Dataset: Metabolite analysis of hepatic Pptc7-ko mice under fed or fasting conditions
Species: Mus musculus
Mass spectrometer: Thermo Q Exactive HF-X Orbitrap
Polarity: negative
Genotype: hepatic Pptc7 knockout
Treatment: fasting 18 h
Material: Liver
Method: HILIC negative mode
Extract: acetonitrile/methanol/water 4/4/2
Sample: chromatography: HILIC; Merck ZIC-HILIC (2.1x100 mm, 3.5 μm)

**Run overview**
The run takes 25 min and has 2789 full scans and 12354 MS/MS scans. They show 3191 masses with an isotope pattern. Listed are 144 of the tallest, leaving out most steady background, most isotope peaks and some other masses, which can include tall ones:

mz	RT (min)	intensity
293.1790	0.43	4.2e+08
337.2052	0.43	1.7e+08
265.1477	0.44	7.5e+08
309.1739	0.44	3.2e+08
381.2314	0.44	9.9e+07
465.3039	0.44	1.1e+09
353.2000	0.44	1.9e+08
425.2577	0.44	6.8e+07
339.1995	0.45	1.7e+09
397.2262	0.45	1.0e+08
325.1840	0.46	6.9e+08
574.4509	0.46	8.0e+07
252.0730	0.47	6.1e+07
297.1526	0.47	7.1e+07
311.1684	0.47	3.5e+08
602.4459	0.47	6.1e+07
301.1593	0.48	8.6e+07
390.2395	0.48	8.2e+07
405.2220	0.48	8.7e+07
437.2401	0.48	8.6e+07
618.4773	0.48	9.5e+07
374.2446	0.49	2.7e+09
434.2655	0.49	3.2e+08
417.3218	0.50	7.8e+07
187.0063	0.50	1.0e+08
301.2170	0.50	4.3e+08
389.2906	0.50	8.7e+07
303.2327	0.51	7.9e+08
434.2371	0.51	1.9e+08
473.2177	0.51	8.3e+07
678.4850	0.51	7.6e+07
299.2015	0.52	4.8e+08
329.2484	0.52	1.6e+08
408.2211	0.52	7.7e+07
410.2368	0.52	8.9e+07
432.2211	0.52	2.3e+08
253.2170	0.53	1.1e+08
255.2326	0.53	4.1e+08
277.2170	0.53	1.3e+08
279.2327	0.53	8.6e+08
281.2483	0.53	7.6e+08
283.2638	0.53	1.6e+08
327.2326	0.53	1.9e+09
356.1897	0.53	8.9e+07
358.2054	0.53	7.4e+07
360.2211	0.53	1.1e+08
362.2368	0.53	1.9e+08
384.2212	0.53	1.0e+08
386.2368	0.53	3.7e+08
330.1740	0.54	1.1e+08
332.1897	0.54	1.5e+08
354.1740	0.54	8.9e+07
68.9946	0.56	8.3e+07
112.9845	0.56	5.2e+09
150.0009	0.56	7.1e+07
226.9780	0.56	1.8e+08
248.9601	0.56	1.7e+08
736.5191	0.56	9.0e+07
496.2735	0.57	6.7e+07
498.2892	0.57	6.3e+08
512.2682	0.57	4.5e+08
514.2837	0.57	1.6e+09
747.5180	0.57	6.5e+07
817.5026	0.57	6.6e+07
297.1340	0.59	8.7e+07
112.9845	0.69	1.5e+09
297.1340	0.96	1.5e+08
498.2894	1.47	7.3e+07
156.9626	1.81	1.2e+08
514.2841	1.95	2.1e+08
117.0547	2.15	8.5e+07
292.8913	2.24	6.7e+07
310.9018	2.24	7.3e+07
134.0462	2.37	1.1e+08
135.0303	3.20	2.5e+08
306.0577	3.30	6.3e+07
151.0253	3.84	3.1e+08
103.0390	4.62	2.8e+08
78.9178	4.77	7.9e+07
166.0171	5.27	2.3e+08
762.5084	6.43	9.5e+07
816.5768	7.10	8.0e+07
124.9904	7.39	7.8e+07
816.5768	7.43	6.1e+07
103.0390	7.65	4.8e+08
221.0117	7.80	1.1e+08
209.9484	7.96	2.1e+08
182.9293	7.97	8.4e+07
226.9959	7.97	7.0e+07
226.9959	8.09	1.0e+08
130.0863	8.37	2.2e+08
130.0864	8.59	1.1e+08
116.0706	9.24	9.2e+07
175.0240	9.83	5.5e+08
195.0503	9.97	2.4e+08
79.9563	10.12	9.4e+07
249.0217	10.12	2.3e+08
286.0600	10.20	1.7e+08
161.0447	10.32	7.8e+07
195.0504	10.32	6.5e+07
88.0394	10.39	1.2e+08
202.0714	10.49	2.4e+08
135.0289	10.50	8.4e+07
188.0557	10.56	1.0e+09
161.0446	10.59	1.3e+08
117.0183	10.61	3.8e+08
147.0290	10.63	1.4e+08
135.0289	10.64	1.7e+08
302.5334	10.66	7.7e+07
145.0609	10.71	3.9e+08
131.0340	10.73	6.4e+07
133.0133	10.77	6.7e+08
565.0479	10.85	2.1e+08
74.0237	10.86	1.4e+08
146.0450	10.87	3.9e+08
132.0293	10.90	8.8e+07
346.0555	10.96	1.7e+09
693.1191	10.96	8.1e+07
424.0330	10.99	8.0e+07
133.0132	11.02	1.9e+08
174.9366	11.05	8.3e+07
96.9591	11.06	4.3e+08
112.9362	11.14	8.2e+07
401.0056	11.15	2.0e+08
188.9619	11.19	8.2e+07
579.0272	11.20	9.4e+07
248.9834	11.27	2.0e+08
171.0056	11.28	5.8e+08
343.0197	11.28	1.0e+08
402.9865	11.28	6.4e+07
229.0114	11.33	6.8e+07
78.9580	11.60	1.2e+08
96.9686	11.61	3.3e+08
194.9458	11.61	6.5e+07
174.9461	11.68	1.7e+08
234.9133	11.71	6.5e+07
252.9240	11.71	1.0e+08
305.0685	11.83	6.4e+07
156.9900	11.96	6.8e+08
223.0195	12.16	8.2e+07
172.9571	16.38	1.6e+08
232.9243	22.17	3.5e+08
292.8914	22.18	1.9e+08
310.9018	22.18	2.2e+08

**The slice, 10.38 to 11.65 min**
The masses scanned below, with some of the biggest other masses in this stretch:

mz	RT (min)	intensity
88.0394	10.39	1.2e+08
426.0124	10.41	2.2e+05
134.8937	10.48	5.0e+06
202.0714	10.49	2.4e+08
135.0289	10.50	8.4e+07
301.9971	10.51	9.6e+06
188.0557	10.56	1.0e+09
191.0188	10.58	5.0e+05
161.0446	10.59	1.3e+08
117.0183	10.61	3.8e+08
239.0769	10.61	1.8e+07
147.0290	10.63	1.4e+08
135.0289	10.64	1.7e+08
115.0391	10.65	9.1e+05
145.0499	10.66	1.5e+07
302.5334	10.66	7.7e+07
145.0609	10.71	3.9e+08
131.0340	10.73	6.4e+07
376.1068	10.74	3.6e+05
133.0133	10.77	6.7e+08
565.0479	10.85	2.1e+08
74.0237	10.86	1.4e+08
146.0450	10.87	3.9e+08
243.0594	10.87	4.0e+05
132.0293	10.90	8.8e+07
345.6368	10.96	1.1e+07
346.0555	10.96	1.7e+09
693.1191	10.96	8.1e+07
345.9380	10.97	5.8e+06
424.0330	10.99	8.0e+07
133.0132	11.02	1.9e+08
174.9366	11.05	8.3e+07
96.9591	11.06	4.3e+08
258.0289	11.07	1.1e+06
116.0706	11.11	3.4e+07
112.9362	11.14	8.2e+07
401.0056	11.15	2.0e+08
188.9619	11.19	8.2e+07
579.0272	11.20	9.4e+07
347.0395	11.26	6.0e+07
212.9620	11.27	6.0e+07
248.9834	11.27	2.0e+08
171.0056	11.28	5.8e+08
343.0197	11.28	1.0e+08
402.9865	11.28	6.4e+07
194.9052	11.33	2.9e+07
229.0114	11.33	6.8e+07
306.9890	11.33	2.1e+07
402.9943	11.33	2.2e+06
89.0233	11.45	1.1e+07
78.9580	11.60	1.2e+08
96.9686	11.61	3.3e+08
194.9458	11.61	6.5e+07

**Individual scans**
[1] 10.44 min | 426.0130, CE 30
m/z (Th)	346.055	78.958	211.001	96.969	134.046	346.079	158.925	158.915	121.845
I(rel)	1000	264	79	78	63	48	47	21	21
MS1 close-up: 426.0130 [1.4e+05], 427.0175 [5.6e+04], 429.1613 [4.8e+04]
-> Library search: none. No confident formula. Precursor loses SO3 to 346.055.

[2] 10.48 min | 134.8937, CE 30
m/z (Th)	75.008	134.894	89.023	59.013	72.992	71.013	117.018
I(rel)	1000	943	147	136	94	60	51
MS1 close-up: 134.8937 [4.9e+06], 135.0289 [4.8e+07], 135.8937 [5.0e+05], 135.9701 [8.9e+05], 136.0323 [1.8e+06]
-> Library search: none. No confident formula. The spectrum may be mixed.

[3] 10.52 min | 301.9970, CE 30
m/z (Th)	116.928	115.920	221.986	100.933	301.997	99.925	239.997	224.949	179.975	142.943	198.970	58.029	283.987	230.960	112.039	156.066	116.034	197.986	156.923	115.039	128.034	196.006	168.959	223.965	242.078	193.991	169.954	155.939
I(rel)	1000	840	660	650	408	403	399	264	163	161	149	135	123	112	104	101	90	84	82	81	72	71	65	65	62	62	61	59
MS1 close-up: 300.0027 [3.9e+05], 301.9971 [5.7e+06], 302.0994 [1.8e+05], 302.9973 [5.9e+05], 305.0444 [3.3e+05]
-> Likely inorganic or metal-containing ion.

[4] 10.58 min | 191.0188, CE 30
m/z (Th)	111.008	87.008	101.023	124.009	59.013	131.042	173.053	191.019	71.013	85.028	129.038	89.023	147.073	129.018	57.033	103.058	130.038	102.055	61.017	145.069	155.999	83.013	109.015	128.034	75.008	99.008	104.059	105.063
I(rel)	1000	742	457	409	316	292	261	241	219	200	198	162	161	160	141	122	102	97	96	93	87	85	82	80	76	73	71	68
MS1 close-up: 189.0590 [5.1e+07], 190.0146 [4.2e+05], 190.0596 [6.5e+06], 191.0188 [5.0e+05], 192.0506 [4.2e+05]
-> Tentative composition C6H7O7-.
Peak assignments:
- 191.019 = precursor
- 129.018 = C5H5O4- loss of CH2O3
- 111.008 = C5H3O3- loss of CH4O4
- 101.023 = C4H5O3- loss of C2H2O4
- 99.008 = C4H3O3- loss of C2H4O4
- 89.023 = C3H5O3-
- 87.008 = C3H3O3-
- 85.028 = C4H5O2-
- 83.013 = C4H3O2-
- 75.008 = C2H3O3-
- 71.013 = C3H3O2-
- 59.013 = C2H3O2-
- 57.033 = C3H5O-

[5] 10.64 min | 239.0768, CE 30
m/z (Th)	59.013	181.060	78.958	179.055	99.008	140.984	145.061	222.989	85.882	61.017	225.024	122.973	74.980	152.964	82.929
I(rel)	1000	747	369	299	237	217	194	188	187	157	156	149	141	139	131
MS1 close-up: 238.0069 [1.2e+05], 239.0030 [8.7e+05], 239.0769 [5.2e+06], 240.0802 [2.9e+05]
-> Ion formula C8H15O8-; adduct and structure open. Some main peaks are unassigned, so the spectrum may be mixed.

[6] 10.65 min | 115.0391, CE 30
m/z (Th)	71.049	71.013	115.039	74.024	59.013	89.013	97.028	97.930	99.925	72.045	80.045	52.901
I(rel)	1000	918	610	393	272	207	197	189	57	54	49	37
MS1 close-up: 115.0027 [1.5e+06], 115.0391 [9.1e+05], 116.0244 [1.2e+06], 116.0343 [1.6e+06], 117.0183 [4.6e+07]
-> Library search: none. No confident formula. Precursor loses CO2 to 71.049. The spectrum may be mixed.

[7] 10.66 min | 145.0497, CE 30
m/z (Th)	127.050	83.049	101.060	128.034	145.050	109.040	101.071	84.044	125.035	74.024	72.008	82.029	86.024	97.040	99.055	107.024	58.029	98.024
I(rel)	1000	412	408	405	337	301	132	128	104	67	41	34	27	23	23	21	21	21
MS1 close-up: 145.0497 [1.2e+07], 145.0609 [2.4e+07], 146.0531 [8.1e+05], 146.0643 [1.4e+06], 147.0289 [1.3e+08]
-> Ion formula C6H9O4-; adduct and structure open. The spectrum may be mixed.

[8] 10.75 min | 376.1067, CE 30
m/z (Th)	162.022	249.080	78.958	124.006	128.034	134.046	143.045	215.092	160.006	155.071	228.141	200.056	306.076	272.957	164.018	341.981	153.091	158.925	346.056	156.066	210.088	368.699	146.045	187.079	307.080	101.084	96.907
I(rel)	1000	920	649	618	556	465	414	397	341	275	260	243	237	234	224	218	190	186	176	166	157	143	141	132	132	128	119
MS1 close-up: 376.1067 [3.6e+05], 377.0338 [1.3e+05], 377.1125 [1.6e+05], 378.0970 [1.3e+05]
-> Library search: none. No confident formula.

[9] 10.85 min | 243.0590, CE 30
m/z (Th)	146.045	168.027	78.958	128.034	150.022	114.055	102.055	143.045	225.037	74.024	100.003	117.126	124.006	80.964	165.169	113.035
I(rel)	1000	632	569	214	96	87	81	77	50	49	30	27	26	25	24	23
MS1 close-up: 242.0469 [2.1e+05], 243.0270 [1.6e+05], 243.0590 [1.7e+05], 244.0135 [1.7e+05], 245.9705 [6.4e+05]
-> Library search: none. No confident formula. Precursor loses C2H5NO2 to 168.027.

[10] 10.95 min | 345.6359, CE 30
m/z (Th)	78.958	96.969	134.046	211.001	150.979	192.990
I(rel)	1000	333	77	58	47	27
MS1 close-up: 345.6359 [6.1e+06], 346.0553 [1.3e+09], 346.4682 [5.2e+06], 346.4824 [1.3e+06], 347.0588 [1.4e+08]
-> Likely inorganic or metal-containing ion. The spectrum may be mixed.

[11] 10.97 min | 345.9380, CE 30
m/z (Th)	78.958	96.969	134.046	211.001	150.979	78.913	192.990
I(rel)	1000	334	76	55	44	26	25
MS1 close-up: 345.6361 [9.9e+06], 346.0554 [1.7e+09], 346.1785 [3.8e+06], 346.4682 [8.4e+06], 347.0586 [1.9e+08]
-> Likely inorganic or metal-containing ion. The spectrum may be mixed.

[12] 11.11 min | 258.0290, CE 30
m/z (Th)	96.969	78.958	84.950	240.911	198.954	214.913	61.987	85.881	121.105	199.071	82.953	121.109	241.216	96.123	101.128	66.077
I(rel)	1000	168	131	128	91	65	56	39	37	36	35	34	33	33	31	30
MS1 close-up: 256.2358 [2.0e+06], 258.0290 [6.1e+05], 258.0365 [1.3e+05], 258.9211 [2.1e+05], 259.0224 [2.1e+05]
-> Likely inorganic or metal-containing ion.

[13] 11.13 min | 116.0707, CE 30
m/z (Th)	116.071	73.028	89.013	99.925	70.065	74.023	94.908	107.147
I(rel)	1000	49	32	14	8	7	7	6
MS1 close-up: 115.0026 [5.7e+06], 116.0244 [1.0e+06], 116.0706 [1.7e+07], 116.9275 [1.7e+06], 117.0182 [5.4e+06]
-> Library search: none. No confident formula. Precursor loses C3H6 to 74.023, CH2O2 to 70.065.

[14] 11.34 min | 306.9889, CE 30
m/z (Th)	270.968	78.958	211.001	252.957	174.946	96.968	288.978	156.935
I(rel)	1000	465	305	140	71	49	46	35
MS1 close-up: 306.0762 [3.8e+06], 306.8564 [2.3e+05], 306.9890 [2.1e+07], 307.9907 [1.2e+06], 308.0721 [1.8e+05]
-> Likely inorganic or metal-containing ion.

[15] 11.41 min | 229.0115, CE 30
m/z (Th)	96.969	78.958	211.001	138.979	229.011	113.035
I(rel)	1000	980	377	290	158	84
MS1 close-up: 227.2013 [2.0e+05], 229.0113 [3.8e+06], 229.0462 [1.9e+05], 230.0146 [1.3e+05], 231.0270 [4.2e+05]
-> [M-H]- of C5H11O8P; best candidate, uncertain: Ribose-5-phosphate, O=CC(O)C(O)C(O)COP(=O)(O)O.
Peak assignments:
- 229.011 = precursor
- 211.001 = C5H8O7P- loss of H2O
- 138.979 = C2H4O5P- loss of C3H6O3
- 96.969 = H2O4P-
- 78.958 = O3P-
Candidates for C5H11O8P [M-H]-, with the chance of each:
- 0.57 Ribose-5-phosphate, O=CC(O)C(O)C(O)COP(=O)(O)O
- 0.08 Ribose 5-phosphate, O=P(O)(O)OCC1OC(O)C(O)C1O
- 0.35 none of these

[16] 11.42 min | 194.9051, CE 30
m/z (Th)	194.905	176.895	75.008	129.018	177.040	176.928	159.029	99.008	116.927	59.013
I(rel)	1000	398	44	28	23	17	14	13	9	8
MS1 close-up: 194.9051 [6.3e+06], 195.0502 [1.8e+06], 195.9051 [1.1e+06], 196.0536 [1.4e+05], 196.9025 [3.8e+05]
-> Likely inorganic or metal-containing ion. This scan alone may not settle the call.

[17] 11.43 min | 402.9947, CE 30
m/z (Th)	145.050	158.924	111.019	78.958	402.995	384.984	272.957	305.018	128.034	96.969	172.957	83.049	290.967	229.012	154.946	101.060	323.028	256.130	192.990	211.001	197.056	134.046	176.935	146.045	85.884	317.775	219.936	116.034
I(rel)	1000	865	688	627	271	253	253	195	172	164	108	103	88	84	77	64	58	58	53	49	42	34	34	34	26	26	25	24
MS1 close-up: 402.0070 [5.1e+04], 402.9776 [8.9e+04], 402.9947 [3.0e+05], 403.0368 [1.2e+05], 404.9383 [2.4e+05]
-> [M-H]- of C9H14N2O12P2; best candidate, uncertain: Uridine 5'-diphosphate, O=c1ccn(C2OC(COP(=O)(O)OP(=O)(O)O)C(O)C2O)c(=O)[nH]1. Class: Pyrimidine nucleotides.
Peak assignments:
- 402.995 = precursor
- 323.028 = C9H12N2O9P- loss of HPO3
- 290.967 = C5H9O10P2-
- 272.957 = C8H5NO6P2-•
- 229.012 = C5H10O8P-
- 197.056 = C8H9N2O4-
- 192.990 = C5H6O6P-
- 145.050 = C6H9O4-
- 128.034 = C5H6NO3-
- 111.019 = C4H3N2O2-
- 101.060 = C5H9O2-
- 96.969 = H2O4P-
- 83.049 = C5H7O-
- 78.958 = O3P-
Candidates for C9H14N2O12P2 [M-H]-, with the chance of each:
- 0.60 Uridine 5'-diphosphate, O=c1ccn(C2OC(COP(=O)(O)OP(=O)(O)O)C(O)C2O)c(=O)[nH]1
- 0.04 O=c1ccn(C2OC(CO)C(OP(=O)(O)OP(=O)(O)O)C2O)c(=O)[nH]1
- 0.36 none of these

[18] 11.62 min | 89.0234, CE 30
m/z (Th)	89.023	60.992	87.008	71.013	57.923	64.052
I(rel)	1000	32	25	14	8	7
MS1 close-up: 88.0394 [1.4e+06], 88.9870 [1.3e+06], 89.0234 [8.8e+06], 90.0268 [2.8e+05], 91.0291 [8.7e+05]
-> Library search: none. No confident formula. Precursor loses H2O to 71.013, C2H4 to 60.992.

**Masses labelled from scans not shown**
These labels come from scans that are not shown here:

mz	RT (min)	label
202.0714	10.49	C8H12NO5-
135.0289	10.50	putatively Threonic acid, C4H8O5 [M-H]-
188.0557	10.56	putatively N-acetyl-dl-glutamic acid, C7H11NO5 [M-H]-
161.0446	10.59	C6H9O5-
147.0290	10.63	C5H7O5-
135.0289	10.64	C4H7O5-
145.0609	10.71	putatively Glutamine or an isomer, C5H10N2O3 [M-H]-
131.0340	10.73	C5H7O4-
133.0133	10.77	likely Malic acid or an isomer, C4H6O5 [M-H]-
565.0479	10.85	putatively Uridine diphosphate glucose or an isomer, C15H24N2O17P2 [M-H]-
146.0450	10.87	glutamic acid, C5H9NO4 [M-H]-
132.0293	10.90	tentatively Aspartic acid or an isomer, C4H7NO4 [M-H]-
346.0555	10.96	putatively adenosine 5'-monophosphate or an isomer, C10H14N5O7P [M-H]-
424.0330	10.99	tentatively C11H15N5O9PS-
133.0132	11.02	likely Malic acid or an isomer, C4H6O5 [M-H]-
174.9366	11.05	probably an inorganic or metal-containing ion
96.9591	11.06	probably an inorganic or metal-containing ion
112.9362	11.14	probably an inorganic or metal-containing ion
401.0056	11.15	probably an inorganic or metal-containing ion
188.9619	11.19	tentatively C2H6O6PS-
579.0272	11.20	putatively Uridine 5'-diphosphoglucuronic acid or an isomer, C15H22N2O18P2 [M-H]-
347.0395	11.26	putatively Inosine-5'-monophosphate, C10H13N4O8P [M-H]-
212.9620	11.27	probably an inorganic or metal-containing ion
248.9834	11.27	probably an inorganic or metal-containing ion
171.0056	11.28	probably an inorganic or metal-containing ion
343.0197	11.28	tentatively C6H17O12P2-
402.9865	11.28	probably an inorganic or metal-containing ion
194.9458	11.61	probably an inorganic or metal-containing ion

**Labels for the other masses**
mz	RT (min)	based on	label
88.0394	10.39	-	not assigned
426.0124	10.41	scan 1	not assigned
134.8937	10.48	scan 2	not assigned
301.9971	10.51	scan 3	probably an inorganic or metal-containing ion
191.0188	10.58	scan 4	tentatively C6H7O7-
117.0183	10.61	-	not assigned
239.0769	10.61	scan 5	probably C8H15O8- (the spectrum may be mixed)
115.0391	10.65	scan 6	not assigned
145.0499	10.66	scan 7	probably C6H9O4- (the spectrum may be mixed)
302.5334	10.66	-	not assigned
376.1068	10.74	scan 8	not assigned
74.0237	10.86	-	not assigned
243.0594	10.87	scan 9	not assigned
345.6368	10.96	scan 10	probably an inorganic or metal-containing ion
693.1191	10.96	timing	probably [2M-H]- of the molecule that gives 346.0555 (putatively adenosine 5'-monophosphate or an isomer)
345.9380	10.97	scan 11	probably an inorganic or metal-containing ion
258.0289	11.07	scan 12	probably an inorganic or metal-containing ion
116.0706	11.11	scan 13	not assigned
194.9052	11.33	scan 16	probably an inorganic or metal-containing ion
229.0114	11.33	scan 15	tentatively Ribose-5-phosphate, C5H11O8P [M-H]-
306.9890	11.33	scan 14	probably an inorganic or metal-containing ion
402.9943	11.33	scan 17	tentatively Uridine 5'-diphosphate, C9H14N2O12P2 [M-H]-
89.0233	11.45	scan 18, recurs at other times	not assigned (perhaps background, or a peak's tail)
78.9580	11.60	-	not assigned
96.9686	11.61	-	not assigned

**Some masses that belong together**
- At 10.96 min, 2 masses probably come from one molecule, putatively adenosine 5'-monophosphate or an isomer (C10H14N5O7P): 346.0555 [M-H]- and 693.1191 [2M-H]-.